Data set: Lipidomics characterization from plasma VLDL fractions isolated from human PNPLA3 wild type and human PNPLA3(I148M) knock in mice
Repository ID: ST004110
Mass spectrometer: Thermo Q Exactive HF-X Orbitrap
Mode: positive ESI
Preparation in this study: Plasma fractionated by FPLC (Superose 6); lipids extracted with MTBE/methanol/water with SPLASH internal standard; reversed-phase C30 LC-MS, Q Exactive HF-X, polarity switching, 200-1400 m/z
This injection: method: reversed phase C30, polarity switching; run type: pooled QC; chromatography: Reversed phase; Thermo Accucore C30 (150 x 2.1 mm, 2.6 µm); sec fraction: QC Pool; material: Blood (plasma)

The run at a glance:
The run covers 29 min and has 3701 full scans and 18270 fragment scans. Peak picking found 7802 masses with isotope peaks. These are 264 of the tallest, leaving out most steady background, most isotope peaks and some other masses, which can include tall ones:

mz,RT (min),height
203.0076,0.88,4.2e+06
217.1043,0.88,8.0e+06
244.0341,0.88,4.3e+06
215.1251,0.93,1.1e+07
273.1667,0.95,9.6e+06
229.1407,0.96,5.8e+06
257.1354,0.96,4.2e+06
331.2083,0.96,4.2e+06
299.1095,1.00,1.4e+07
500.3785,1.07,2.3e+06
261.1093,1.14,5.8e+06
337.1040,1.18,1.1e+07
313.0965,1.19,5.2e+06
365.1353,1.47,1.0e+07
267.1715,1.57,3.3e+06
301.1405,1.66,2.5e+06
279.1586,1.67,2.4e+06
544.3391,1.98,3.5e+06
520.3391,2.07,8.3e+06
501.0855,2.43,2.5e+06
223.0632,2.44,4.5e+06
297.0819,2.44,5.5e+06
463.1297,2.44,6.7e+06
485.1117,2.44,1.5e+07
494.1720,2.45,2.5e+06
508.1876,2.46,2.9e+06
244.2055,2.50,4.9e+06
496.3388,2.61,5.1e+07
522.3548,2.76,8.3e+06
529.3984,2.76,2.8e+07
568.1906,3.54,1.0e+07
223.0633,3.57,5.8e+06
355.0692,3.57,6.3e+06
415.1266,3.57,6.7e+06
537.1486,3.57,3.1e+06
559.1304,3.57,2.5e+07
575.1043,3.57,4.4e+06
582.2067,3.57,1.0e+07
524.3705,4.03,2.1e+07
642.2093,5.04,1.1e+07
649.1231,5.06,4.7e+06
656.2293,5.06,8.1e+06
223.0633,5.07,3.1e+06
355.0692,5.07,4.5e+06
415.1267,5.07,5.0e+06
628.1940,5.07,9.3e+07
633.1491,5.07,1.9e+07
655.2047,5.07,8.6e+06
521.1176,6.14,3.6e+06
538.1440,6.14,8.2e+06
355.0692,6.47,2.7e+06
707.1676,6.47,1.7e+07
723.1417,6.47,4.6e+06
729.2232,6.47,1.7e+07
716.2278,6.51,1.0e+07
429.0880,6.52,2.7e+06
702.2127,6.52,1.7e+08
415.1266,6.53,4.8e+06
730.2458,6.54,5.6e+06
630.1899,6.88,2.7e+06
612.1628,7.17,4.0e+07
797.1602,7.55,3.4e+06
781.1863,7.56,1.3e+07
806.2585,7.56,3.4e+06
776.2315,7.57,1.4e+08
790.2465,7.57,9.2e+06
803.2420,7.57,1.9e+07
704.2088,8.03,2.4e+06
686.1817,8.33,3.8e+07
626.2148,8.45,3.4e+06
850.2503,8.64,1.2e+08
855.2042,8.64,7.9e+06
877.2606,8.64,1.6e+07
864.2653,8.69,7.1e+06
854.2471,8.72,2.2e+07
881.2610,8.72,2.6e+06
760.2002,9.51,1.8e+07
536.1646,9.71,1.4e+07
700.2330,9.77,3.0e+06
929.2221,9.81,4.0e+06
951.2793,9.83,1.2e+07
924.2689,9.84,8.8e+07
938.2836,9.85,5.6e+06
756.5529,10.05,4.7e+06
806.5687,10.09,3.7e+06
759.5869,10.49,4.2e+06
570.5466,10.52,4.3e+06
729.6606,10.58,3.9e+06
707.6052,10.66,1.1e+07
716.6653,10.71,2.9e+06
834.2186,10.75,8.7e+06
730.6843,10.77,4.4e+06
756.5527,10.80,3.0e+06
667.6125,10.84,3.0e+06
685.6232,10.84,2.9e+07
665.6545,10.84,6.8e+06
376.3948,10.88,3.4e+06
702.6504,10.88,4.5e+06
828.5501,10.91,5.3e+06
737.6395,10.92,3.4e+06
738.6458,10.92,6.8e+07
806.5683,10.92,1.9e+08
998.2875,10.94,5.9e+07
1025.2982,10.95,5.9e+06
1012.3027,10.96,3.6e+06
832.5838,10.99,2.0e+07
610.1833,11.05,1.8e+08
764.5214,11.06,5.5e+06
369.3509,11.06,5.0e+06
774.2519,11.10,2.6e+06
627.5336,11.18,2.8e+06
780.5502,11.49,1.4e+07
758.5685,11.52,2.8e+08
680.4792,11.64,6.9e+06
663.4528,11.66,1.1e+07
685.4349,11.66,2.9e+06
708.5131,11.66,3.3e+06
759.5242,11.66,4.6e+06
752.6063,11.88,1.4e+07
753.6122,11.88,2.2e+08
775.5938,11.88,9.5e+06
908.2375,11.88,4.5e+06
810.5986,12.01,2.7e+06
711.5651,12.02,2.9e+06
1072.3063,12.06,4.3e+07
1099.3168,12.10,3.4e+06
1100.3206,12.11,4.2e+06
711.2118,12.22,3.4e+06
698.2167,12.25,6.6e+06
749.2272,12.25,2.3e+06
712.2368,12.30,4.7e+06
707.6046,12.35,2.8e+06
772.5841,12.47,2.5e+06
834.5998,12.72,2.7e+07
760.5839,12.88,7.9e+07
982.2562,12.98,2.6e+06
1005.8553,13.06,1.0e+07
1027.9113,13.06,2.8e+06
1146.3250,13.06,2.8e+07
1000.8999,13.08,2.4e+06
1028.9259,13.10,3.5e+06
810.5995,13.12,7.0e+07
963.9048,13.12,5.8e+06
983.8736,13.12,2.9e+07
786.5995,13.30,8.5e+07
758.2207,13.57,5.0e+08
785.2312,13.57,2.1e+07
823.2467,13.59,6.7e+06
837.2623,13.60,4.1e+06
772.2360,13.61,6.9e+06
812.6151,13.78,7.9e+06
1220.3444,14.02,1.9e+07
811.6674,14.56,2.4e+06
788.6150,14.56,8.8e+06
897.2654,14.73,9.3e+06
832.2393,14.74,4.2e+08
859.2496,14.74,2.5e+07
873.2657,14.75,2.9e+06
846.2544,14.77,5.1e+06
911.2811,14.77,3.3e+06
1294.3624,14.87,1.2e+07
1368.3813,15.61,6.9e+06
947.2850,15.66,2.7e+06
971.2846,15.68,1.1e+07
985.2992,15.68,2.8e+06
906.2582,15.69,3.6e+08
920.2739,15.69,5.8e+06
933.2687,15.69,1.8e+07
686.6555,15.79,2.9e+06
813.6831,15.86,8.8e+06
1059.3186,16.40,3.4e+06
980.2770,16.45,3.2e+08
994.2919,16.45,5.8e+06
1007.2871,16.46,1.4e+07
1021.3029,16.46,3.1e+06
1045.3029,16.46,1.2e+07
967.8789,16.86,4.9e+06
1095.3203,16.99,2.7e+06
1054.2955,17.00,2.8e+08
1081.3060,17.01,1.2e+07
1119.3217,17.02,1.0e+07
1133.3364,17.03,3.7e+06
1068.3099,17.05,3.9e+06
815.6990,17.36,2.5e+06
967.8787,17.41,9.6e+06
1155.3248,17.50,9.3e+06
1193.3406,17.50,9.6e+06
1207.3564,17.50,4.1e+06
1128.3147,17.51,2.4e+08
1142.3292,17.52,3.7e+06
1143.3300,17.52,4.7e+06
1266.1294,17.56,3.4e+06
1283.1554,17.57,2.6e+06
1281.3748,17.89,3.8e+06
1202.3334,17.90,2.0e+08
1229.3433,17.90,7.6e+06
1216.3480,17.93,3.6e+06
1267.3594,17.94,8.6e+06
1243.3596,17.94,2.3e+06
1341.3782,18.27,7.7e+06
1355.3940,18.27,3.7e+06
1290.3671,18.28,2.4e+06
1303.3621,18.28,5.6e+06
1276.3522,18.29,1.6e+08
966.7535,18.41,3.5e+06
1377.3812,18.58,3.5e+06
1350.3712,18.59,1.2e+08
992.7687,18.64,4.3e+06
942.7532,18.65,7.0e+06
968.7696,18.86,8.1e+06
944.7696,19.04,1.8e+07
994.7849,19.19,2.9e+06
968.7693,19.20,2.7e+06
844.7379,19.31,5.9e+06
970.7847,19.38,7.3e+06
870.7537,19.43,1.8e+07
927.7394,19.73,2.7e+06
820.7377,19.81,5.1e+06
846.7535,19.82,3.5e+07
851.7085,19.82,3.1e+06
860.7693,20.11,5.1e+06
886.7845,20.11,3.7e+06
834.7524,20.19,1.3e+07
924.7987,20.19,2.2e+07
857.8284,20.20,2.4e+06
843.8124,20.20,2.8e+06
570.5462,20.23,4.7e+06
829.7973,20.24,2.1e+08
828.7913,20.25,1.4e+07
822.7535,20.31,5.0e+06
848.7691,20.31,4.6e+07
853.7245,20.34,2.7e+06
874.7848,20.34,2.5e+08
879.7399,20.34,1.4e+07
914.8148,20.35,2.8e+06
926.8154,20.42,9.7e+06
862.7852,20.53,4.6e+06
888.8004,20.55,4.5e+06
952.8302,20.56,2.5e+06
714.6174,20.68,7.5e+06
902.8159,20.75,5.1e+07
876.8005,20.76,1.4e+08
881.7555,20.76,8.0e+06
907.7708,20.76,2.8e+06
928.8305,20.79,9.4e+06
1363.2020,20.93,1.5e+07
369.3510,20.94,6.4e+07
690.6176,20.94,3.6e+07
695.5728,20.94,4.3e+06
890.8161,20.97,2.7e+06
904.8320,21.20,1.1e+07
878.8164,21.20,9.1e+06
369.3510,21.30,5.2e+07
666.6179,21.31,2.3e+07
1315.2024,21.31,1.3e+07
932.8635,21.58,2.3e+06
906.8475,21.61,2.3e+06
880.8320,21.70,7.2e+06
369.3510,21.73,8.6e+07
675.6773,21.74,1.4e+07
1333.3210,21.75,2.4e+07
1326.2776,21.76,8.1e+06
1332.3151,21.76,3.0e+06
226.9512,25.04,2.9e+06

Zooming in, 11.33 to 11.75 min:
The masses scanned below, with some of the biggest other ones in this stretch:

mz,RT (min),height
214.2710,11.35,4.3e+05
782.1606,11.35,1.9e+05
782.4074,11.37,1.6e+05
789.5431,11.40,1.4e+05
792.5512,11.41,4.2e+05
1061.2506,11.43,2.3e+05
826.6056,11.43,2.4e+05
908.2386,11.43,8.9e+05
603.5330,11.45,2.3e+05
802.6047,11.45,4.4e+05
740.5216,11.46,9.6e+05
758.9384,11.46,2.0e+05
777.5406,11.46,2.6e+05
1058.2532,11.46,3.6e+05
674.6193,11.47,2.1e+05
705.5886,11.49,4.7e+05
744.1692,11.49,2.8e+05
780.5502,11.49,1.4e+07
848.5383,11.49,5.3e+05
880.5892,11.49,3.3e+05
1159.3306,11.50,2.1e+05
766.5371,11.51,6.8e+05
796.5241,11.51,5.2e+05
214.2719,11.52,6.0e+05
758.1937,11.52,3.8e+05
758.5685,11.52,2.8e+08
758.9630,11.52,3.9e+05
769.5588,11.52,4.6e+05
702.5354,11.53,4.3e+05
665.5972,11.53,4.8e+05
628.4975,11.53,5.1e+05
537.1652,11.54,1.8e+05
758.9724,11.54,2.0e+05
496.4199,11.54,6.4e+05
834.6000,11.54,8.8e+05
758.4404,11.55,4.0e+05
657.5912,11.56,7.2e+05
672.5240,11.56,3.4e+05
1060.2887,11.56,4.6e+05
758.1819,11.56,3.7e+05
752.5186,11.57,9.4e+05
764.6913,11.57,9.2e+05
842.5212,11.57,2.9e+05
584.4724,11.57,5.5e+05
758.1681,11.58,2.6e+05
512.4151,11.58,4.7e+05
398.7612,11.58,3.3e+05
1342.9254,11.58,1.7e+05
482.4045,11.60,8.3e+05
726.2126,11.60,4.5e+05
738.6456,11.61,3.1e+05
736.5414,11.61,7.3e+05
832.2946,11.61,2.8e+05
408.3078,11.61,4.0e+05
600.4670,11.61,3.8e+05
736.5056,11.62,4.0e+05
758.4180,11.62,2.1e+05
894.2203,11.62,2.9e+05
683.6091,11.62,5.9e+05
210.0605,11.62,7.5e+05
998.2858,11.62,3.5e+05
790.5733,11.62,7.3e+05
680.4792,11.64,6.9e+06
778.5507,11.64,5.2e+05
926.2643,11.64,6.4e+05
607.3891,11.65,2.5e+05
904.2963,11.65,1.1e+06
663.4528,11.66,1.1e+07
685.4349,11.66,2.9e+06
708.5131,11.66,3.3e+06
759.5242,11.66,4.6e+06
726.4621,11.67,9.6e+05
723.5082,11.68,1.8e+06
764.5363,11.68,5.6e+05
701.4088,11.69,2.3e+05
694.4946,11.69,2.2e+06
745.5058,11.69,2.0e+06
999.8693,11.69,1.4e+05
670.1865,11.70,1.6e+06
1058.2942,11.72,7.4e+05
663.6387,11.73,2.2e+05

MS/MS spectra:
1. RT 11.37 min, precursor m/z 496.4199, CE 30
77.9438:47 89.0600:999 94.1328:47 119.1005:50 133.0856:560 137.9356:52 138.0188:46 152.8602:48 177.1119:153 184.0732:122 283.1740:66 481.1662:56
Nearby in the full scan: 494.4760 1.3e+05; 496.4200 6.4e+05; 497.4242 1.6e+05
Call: Ion C26H58NO7+, likely [M+NH4]+ of C26H54O7; structure open. (p = 0.88)

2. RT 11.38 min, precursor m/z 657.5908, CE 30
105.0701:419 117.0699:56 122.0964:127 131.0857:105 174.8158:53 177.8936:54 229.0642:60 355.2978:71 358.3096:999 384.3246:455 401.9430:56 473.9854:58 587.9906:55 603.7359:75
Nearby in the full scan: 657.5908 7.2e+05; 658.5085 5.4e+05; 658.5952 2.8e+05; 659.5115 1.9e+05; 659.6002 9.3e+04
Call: Assigned ions: 131.0857 C10H11+, 122.0964 C8H12N+, 105.0701 C8H9+. Tentative composition C42H77N2O3+.

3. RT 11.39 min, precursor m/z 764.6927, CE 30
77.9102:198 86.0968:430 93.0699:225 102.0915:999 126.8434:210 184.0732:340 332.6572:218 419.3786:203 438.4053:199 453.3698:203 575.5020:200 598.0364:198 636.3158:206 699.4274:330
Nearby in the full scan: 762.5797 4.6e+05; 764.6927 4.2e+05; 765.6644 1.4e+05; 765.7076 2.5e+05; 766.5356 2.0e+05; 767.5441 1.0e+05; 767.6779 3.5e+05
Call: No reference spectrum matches. No formula scored well. Small ions: 102.0915 C5H12NO+, 93.0699 C7H9+, 86.0968 C5H12N+.

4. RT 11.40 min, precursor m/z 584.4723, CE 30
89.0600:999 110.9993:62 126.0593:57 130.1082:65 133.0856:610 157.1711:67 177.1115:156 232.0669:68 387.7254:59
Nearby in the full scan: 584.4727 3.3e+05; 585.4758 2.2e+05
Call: Peaks explained: 232.0669 C5H14NO9+, 177.1115 C8H17O4+, 133.0856 C6H13O3+, 89.0600 C4H9O2+. Tentatively CCCCCCCCCCCCCCOCCOCCOCCOCCOCCOCCOCCOCCO or a related isomer (C30H62O9, [M+NH4]+). (p = 0.52). Likely class: Organooxygen compounds.
Possible structures for C30H62O9 [M+NH4]+ (probability):
CCCCCCCCCCCCCCOCCOCCOCCOCCOCCOCCOCCOCCO 0.45
something else 0.55

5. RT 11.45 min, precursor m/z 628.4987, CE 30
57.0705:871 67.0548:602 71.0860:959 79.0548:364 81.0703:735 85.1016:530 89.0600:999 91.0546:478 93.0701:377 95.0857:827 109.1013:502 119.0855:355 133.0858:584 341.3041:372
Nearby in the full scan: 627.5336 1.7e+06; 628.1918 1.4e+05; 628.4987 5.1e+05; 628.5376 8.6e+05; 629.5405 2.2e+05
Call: Tentatively CCCCCCCCCCCCCCOCCOCCOCCOCCOCCOCCOCCOCCOCCO or a related isomer (C32H66O10, [M+NH4]+). A better scan would help confirm this. (p = 0.60) The spectrum may be mixed.

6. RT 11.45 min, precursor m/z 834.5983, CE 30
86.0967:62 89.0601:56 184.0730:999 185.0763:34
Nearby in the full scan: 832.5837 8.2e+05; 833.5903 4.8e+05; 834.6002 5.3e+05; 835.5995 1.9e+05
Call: Fragment formulas: 184.0730 C5H15NO4P+, 86.0967 C5H12N+. [M+H]+ of PC 40:6, C48H84NO8P (rule-based lipid annotation).

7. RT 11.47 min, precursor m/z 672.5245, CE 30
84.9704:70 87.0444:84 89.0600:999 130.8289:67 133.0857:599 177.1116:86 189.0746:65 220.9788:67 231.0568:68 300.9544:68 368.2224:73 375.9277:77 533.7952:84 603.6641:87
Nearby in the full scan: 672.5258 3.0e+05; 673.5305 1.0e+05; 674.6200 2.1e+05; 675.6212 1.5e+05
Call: Assigned ions: 177.1116 C8H17O4+, 133.0857 C6H13O3+, 89.0600 C4H9O2+, 87.0444 C4H7O2+. Tentatively CCCCCCCCCCCCCCOCCOCCOCCOCCOCCOCCOCCOCCOCCOCCO or a related isomer (C34H70O11, [M+NH4]+). (p = 0.52). Likely class: Organooxygen compounds.
Possible structures for C34H70O11 [M+NH4]+ (probability):
CCCCCCCCCCCCCCOCCOCCOCCOCCOCCOCCOCCOCCOCCOCCO 0.38
something else 0.62

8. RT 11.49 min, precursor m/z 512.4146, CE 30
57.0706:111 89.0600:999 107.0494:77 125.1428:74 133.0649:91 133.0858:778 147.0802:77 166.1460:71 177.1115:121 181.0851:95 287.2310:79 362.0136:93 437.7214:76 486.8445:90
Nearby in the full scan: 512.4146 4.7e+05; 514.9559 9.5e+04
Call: Fragments: 177.1115 C8H17O4+, 147.0802 C10H11O+, 133.0858 C6H13O3+, 133.0649 C9H9O+, 89.0600 C4H9O2+, 57.0706 C4H9+. Tentatively Dodecylheptaglycol, CCCCCCCCCCCCOCCOCCOCCOCCOCCOCCOCCO or a related isomer (C26H54O8, [M+NH4]+). (p = 0.51).
Possible structures for C26H54O8 [M+NH4]+ (probability):
Dodecylheptaglycol, CCCCCCCCCCCCOCCOCCOCCOCCOCCOCCOCCO 0.33
something else 0.67

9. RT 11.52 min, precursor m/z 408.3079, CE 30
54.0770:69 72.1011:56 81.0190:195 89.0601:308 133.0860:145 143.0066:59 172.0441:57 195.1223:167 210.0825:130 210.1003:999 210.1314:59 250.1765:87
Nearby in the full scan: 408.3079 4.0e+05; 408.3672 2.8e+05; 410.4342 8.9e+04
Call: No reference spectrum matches. No formula scored well. Small ions: 133.0860 C6H13O3+, 89.0601 C4H9O2+. Possible markers: 89.0601 (polyethylene glycol unit).

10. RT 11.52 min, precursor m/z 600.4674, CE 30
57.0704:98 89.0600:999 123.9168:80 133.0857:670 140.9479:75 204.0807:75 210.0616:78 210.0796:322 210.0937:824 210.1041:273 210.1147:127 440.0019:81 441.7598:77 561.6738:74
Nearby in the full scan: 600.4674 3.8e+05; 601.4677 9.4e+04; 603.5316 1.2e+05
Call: Fragment formulas: 133.0857 C6H13O3+, 89.0600 C4H9O2+, 57.0704 C4H9+. [M+NH4]+ of C30H62O10; probably Polidocanol, CCCCCCCCCCCCOCCOCCOCCOCCOCCOCCOCCOCCOCCO or a near isomer. (p = 0.73)

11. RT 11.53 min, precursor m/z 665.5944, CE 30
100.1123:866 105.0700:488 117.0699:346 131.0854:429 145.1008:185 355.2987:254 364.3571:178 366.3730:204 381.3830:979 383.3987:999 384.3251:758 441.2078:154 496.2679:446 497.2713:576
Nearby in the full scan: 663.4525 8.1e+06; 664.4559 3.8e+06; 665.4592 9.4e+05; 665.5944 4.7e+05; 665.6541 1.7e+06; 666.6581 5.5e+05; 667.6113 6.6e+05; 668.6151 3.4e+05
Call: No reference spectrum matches. No formula scored well. Small ions: 145.1008 C11H13+, 131.0854 C10H11+, 117.0699 C9H9+, 105.0700 C8H9+, 100.1123 C6H14N+. The spectrum may be mixed.

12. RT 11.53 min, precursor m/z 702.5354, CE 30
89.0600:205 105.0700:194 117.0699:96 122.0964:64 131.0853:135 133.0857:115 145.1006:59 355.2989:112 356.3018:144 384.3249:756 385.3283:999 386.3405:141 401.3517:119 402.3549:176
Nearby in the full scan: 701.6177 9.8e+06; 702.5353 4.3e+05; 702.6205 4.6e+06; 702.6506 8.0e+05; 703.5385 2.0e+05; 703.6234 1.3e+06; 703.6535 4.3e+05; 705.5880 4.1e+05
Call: Tentative composition C35H76NO12+. This spectrum alone may not be enough to confirm it. (p = 0.63) The spectrum may be mixed.
Possible structures for C35H72O12 [M+NH4]+ (probability):
CCCCCCCCCCCCCOCCOCCOCCOCCOCCOCCOCCOCCOCCOCCOCCO 0.33
something else 0.67

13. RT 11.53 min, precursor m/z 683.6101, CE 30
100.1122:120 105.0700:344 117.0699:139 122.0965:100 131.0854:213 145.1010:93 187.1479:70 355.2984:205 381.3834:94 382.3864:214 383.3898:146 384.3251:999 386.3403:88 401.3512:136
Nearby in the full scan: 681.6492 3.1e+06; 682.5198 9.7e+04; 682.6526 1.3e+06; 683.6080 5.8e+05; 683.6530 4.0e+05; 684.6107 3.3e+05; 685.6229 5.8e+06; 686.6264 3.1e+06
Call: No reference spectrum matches. No formula scored well. Small ions: 131.0854 C10H11+, 122.0965 C8H12N+, 117.0699 C9H9+, 105.0700 C8H9+, 100.1122 C6H14N+.

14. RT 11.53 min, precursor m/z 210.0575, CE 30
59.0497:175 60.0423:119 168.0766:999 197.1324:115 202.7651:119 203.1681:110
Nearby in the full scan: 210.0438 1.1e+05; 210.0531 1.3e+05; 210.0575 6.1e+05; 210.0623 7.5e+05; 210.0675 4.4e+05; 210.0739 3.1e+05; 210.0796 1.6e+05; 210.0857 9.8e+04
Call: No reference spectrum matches. No formula scored well. Small ions: 59.0497 C3H7O+. The spectrum may be mixed.

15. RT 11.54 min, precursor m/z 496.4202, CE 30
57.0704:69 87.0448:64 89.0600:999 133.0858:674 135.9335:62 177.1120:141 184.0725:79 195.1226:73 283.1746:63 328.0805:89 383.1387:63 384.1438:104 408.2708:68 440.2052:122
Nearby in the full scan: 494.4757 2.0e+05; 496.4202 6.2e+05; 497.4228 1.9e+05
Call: Assigned ions: 283.1746 C12H27O7+, 195.1226 C8H19O5+, 87.0448 C4H7O2+, 57.0704 C4H9+. Ion C26H58NO7+, likely [M+NH4]+ of C26H54O7; structure open. (p = 0.87)

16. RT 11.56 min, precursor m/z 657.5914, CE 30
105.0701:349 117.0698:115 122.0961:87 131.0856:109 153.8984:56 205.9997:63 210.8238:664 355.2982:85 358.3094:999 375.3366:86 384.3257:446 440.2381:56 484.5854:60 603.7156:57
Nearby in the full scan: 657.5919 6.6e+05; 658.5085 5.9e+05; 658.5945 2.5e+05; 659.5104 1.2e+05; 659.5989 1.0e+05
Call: Fragments: 384.3257 C26H42NO+, 117.0698 C9H9+, 105.0701 C8H9+. Tentative composition C42H77N2O3+.

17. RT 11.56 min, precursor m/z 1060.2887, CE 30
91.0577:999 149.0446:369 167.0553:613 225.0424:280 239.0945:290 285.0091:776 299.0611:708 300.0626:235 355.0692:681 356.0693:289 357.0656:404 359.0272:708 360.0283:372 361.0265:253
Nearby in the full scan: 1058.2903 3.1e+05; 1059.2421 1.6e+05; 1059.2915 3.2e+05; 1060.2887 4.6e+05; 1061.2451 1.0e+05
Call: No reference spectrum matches. No formula scored well. Small ions: 149.0446 C5H9O5+.

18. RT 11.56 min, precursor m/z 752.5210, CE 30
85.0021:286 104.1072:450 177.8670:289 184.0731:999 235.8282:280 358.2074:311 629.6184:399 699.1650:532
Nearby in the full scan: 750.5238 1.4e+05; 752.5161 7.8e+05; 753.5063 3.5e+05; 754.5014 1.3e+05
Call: Peaks explained: 184.0731 C5H15NO4P+, 104.1072 C5H14NO+. Lipid: PC 34:5 (C42H74NO8P, [M+H]+).

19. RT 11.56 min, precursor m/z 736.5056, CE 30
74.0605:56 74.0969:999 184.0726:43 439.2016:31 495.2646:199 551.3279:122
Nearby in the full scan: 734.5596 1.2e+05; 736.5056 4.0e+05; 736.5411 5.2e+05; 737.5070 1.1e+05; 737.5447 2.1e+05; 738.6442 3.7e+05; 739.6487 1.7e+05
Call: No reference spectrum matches. No formula scored well. Small ions: 74.0969 C4H12N+, 74.0605 C3H8NO+. The spectrum may be mixed.

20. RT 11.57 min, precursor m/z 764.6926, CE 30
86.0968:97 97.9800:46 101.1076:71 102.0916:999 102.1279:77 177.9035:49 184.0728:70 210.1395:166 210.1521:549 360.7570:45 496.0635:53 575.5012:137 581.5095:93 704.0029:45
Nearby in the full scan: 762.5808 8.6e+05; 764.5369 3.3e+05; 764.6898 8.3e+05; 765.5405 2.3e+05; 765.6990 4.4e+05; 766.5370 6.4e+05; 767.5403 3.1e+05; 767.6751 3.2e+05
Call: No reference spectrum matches. No formula scored well. Small ions: 102.1279 C6H16N+, 102.0916 C5H12NO+, 101.1076 C5H13N2+, 86.0968 C5H12N+.

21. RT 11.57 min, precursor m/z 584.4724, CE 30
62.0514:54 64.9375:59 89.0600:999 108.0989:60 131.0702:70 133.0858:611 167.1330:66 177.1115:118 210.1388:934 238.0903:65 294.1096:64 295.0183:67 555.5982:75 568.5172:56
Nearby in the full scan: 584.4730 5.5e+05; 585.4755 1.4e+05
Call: Ion C30H66NO9+, likely [M+NH4]+ of C30H62O9; structure open. (p = 0.74).
Possible structures for C30H62O9 [M+NH4]+ (probability):
CCCCCCCCCCCCCCOCCOCCOCCOCCOCCOCCOCCOCCO 0.38
something else 0.62

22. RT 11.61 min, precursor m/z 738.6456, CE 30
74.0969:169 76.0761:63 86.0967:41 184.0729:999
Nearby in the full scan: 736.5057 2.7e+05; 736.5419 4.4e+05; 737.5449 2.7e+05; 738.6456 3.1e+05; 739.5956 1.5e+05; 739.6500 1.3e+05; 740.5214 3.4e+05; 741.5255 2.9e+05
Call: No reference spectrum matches. No formula scored well. Small ions: 76.0761 C3H10NO+, 74.0969 C4H12N+.

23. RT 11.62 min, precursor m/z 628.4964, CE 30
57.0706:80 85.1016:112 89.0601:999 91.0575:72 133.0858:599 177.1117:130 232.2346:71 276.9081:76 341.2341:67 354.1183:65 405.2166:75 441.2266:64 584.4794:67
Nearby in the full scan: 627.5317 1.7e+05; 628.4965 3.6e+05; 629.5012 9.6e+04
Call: Fragments: 177.1117 C8H17O4+, 133.0858 C6H13O3+, 89.0601 C4H9O2+. Tentatively CCCCCCCCCCCCCCOCCOCCOCCOCCOCCOCCOCCOCCOCCO or a related isomer (C32H66O10, [M+NH4]+). (p = 0.52). Likely class: Organooxygen compounds.
Possible structures for C32H66O10 [M+NH4]+ (probability):
CCCCCCCCCCCCCCOCCOCCOCCOCCOCCOCCOCCOCCOCCO 0.37
something else 0.63

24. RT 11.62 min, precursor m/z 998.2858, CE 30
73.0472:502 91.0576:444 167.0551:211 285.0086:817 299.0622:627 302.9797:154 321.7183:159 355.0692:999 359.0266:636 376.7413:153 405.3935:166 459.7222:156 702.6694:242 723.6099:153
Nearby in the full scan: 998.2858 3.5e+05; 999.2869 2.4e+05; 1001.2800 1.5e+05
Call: Reads as siloxane background ion. (p = 0.95)

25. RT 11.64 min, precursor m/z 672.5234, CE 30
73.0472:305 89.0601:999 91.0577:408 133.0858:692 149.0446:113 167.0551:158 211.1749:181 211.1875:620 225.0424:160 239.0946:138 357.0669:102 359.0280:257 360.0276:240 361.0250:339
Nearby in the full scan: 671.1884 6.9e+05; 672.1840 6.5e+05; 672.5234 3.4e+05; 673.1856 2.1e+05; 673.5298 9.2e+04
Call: The ion is C34H74NO11+. A better scan would help confirm this. The spectrum may be mixed.

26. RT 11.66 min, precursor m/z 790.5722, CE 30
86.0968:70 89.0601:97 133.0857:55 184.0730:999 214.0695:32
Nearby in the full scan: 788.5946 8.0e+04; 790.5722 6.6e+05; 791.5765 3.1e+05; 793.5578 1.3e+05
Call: Assigned ions: 184.0730 C5H15NO4P+, 86.0968 C5H12N+. Level 3: PC O-38:7 | C46H80NO7P | [M+H]+. Sum composition; the individual chains are not resolved.

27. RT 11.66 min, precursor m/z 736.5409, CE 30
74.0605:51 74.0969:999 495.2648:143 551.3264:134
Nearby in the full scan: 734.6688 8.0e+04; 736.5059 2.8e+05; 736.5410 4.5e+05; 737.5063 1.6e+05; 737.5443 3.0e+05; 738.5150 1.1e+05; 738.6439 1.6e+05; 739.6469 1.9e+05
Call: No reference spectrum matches. Candidate ion formulas, none certain: C48H70N3O3+ 0.24. Small ions: 74.0969 C4H12N+, 74.0605 C3H8NO+.

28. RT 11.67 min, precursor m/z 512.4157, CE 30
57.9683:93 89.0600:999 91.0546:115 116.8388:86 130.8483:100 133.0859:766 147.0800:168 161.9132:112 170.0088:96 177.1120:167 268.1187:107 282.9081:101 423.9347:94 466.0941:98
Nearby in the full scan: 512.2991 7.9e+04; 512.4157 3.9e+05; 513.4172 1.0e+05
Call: Fragments: 177.1120 C8H17O4+, 147.0800 C10H11O+, 133.0859 C6H13O3+, 91.0546 C7H7+, 89.0600 C4H9O2+. Tentatively Dodecylheptaglycol, CCCCCCCCCCCCOCCOCCOCCOCCOCCOCCOCCO or a related isomer (C26H54O8, [M+NH4]+). (p = 0.51).
Possible structures for C26H54O8 [M+NH4]+ (probability):
Dodecylheptaglycol, CCCCCCCCCCCCOCCOCCOCCOCCOCCOCCOCCO 0.32
something else 0.68

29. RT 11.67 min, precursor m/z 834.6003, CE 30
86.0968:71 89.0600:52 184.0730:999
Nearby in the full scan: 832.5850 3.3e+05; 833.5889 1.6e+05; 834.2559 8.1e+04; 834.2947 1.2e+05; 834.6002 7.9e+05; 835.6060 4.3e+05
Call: Peaks explained: 184.0730 C5H15NO4P+, 86.0968 C5H12N+. PC 40:6, C48H84NO8P, [M+H]+; phosphatidylcholine by its class-specific fragments. Sum composition; the individual chains are not resolved.

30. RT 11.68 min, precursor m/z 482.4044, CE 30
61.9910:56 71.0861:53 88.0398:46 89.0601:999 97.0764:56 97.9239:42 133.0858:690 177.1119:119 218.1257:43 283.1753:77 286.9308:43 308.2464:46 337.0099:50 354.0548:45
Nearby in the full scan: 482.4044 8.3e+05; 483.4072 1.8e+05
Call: Assigned ions: 283.1753 C12H27O7+, 71.0861 C5H11+. Ion C25H56NO7+, likely [M+NH4]+ of C25H52O7; structure open. (p = 0.86).
Possible structures for C25H52O7 [M+NH4]+ (probability):
CCCCCCCCCCCCCOCCOCCOCCOCCOCCOCCO 0.27
CCCCCCCCCCCC(C)OCCOCCOCCOCCOCCOCCO (in silico) 0.08
something else 0.65

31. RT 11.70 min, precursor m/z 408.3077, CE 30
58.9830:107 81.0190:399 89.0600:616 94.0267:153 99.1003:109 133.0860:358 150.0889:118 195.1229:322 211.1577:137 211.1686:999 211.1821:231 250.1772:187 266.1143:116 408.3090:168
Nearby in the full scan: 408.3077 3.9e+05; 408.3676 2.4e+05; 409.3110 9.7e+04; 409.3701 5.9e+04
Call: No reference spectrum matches. No formula scored well. Small ions: 133.0860 C6H13O3+, 89.0600 C4H9O2+. Possible markers: 133.0860 (polyethylene glycol unit), 89.0600 (polyethylene glycol unit).

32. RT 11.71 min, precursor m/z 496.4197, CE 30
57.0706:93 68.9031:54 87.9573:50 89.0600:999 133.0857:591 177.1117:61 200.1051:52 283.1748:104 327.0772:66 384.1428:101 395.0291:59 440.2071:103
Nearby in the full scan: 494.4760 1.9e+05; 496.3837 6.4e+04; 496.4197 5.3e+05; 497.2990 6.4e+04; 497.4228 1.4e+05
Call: Fragments: 283.1748 C12H27O7+, 57.0706 C4H9+. Ion C26H58NO7+, likely [M+NH4]+ of C26H54O7; structure open. (p = 0.87)

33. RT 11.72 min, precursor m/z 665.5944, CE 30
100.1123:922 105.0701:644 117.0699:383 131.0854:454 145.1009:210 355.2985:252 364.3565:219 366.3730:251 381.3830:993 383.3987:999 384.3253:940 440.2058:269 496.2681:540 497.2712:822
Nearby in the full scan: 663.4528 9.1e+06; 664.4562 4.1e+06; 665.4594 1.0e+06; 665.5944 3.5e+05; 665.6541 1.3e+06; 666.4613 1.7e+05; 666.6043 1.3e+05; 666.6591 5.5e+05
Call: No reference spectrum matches. No formula scored well. Small ions: 145.1009 C11H13+, 131.0854 C10H11+, 117.0699 C9H9+, 105.0701 C8H9+, 100.1123 C6H14N+. The spectrum may be mixed.

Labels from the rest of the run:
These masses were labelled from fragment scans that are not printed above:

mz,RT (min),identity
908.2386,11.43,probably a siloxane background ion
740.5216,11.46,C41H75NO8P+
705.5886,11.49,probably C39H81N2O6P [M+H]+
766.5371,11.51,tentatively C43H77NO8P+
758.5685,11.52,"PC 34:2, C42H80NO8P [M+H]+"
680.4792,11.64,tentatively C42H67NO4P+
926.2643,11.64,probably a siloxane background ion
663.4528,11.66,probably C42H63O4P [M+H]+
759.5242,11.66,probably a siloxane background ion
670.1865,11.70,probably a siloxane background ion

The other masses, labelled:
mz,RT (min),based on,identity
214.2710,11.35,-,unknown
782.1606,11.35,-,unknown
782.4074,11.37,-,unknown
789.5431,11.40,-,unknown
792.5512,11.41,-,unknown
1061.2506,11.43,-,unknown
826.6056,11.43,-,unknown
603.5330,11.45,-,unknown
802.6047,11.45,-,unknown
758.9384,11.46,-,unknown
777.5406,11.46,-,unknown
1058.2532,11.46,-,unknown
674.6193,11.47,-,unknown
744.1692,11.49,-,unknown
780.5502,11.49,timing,probably [M+Na]+ of the molecule that gives 758.5685 (PC 34:2)
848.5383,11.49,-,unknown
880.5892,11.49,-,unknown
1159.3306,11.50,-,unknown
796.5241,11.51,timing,probably [M+K]+ of the molecule that gives 758.5685 (PC 34:2)
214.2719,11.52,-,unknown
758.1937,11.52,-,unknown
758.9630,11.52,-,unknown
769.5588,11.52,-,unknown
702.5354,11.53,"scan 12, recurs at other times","tentatively C35H76NO12+ (the spectrum may be mixed) (perhaps background, or a peak's tail)"
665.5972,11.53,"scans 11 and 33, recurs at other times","unknown (perhaps background, or a peak's tail)"
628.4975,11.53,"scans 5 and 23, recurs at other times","tentatively CCCCCCCCCCCCCCOCCOCCOCCOCCOCCOCCOCCOCCOCCO or an isomer, C32H66O10 [M+NH4]+ (the spectrum may be mixed), usually a lab contaminant (perhaps background, or a peak's tail)"
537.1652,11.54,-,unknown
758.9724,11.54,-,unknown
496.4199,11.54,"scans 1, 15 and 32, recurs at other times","probably C26H54O7 [M+NH4]+ (perhaps background, or a peak's tail)"
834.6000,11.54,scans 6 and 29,"PC 40:6, C48H84NO8P [M+H]+"
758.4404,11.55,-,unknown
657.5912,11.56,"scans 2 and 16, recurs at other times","tentatively C42H77N2O3+ (perhaps background, or a peak's tail)"
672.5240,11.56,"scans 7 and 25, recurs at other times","tentatively CCCCCCCCCCCCCCOCCOCCOCCOCCOCCOCCOCCOCCOCCOCCO or an isomer, C34H70O11 [M+NH4]+, usually a lab contaminant (perhaps background, or a peak's tail)"
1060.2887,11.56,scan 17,unknown
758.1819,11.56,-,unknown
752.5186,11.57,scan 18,"PC 34:5, C42H74NO8P [M+H]+"
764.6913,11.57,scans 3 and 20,unknown
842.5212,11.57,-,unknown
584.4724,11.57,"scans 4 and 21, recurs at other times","tentatively CCCCCCCCCCCCCCOCCOCCOCCOCCOCCOCCOCCOCCO or an isomer, C30H62O9 [M+NH4]+, usually a lab contaminant (perhaps background, or a peak's tail)"
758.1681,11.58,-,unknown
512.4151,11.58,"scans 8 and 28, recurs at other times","tentatively Dodecylheptaglycol or an isomer, C26H54O8 [M+NH4]+, usually a lab contaminant (perhaps background, or a peak's tail)"
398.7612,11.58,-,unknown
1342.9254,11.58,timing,probably [2M+NH4]+ of the molecule that gives 663.4528 (C42H63O4P)
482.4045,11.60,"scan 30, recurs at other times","probably C25H52O7 [M+NH4]+ (perhaps background, or a peak's tail)"
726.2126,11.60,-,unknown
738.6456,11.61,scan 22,unknown
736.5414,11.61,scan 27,unknown
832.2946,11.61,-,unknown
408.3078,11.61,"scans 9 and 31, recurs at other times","unknown (perhaps background, or a peak's tail)"
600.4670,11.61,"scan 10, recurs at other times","likely Polidocanol or an isomer, C30H62O10 [M+NH4]+, usually a lab contaminant (perhaps background, or a peak's tail)"
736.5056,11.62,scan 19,unknown
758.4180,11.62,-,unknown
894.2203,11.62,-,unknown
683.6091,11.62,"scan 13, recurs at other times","unknown (perhaps background, or a peak's tail)"
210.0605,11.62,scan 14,unknown
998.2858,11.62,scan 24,probably a siloxane background ion
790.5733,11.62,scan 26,"PC O-38:7, C46H80NO7P [M+H]+"
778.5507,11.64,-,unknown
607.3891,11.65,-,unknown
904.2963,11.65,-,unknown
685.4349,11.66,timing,probably [M+Na]+ of the molecule that gives 663.4528 (C42H63O4P)
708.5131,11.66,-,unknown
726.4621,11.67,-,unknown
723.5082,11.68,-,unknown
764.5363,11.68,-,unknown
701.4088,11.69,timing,probably [M+K]+ of the molecule that gives 663.4528 (C42H63O4P)
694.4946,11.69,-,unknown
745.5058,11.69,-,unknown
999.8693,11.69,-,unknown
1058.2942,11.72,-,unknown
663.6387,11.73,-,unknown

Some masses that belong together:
- At 11.52 min, 3 masses probably come from one molecule, PC 34:2 (C42H80NO8P): 758.5685 [M+H]+, 780.5502 [M+Na]+ and 796.5241 [M+K]+.
- At 11.66 min, 4 masses probably come from one molecule, C42H63O4P: 663.4528 [M+H]+, 685.4349 [M+Na]+, 701.4088 [M+K]+ and 1342.9254 [2M+NH4]+.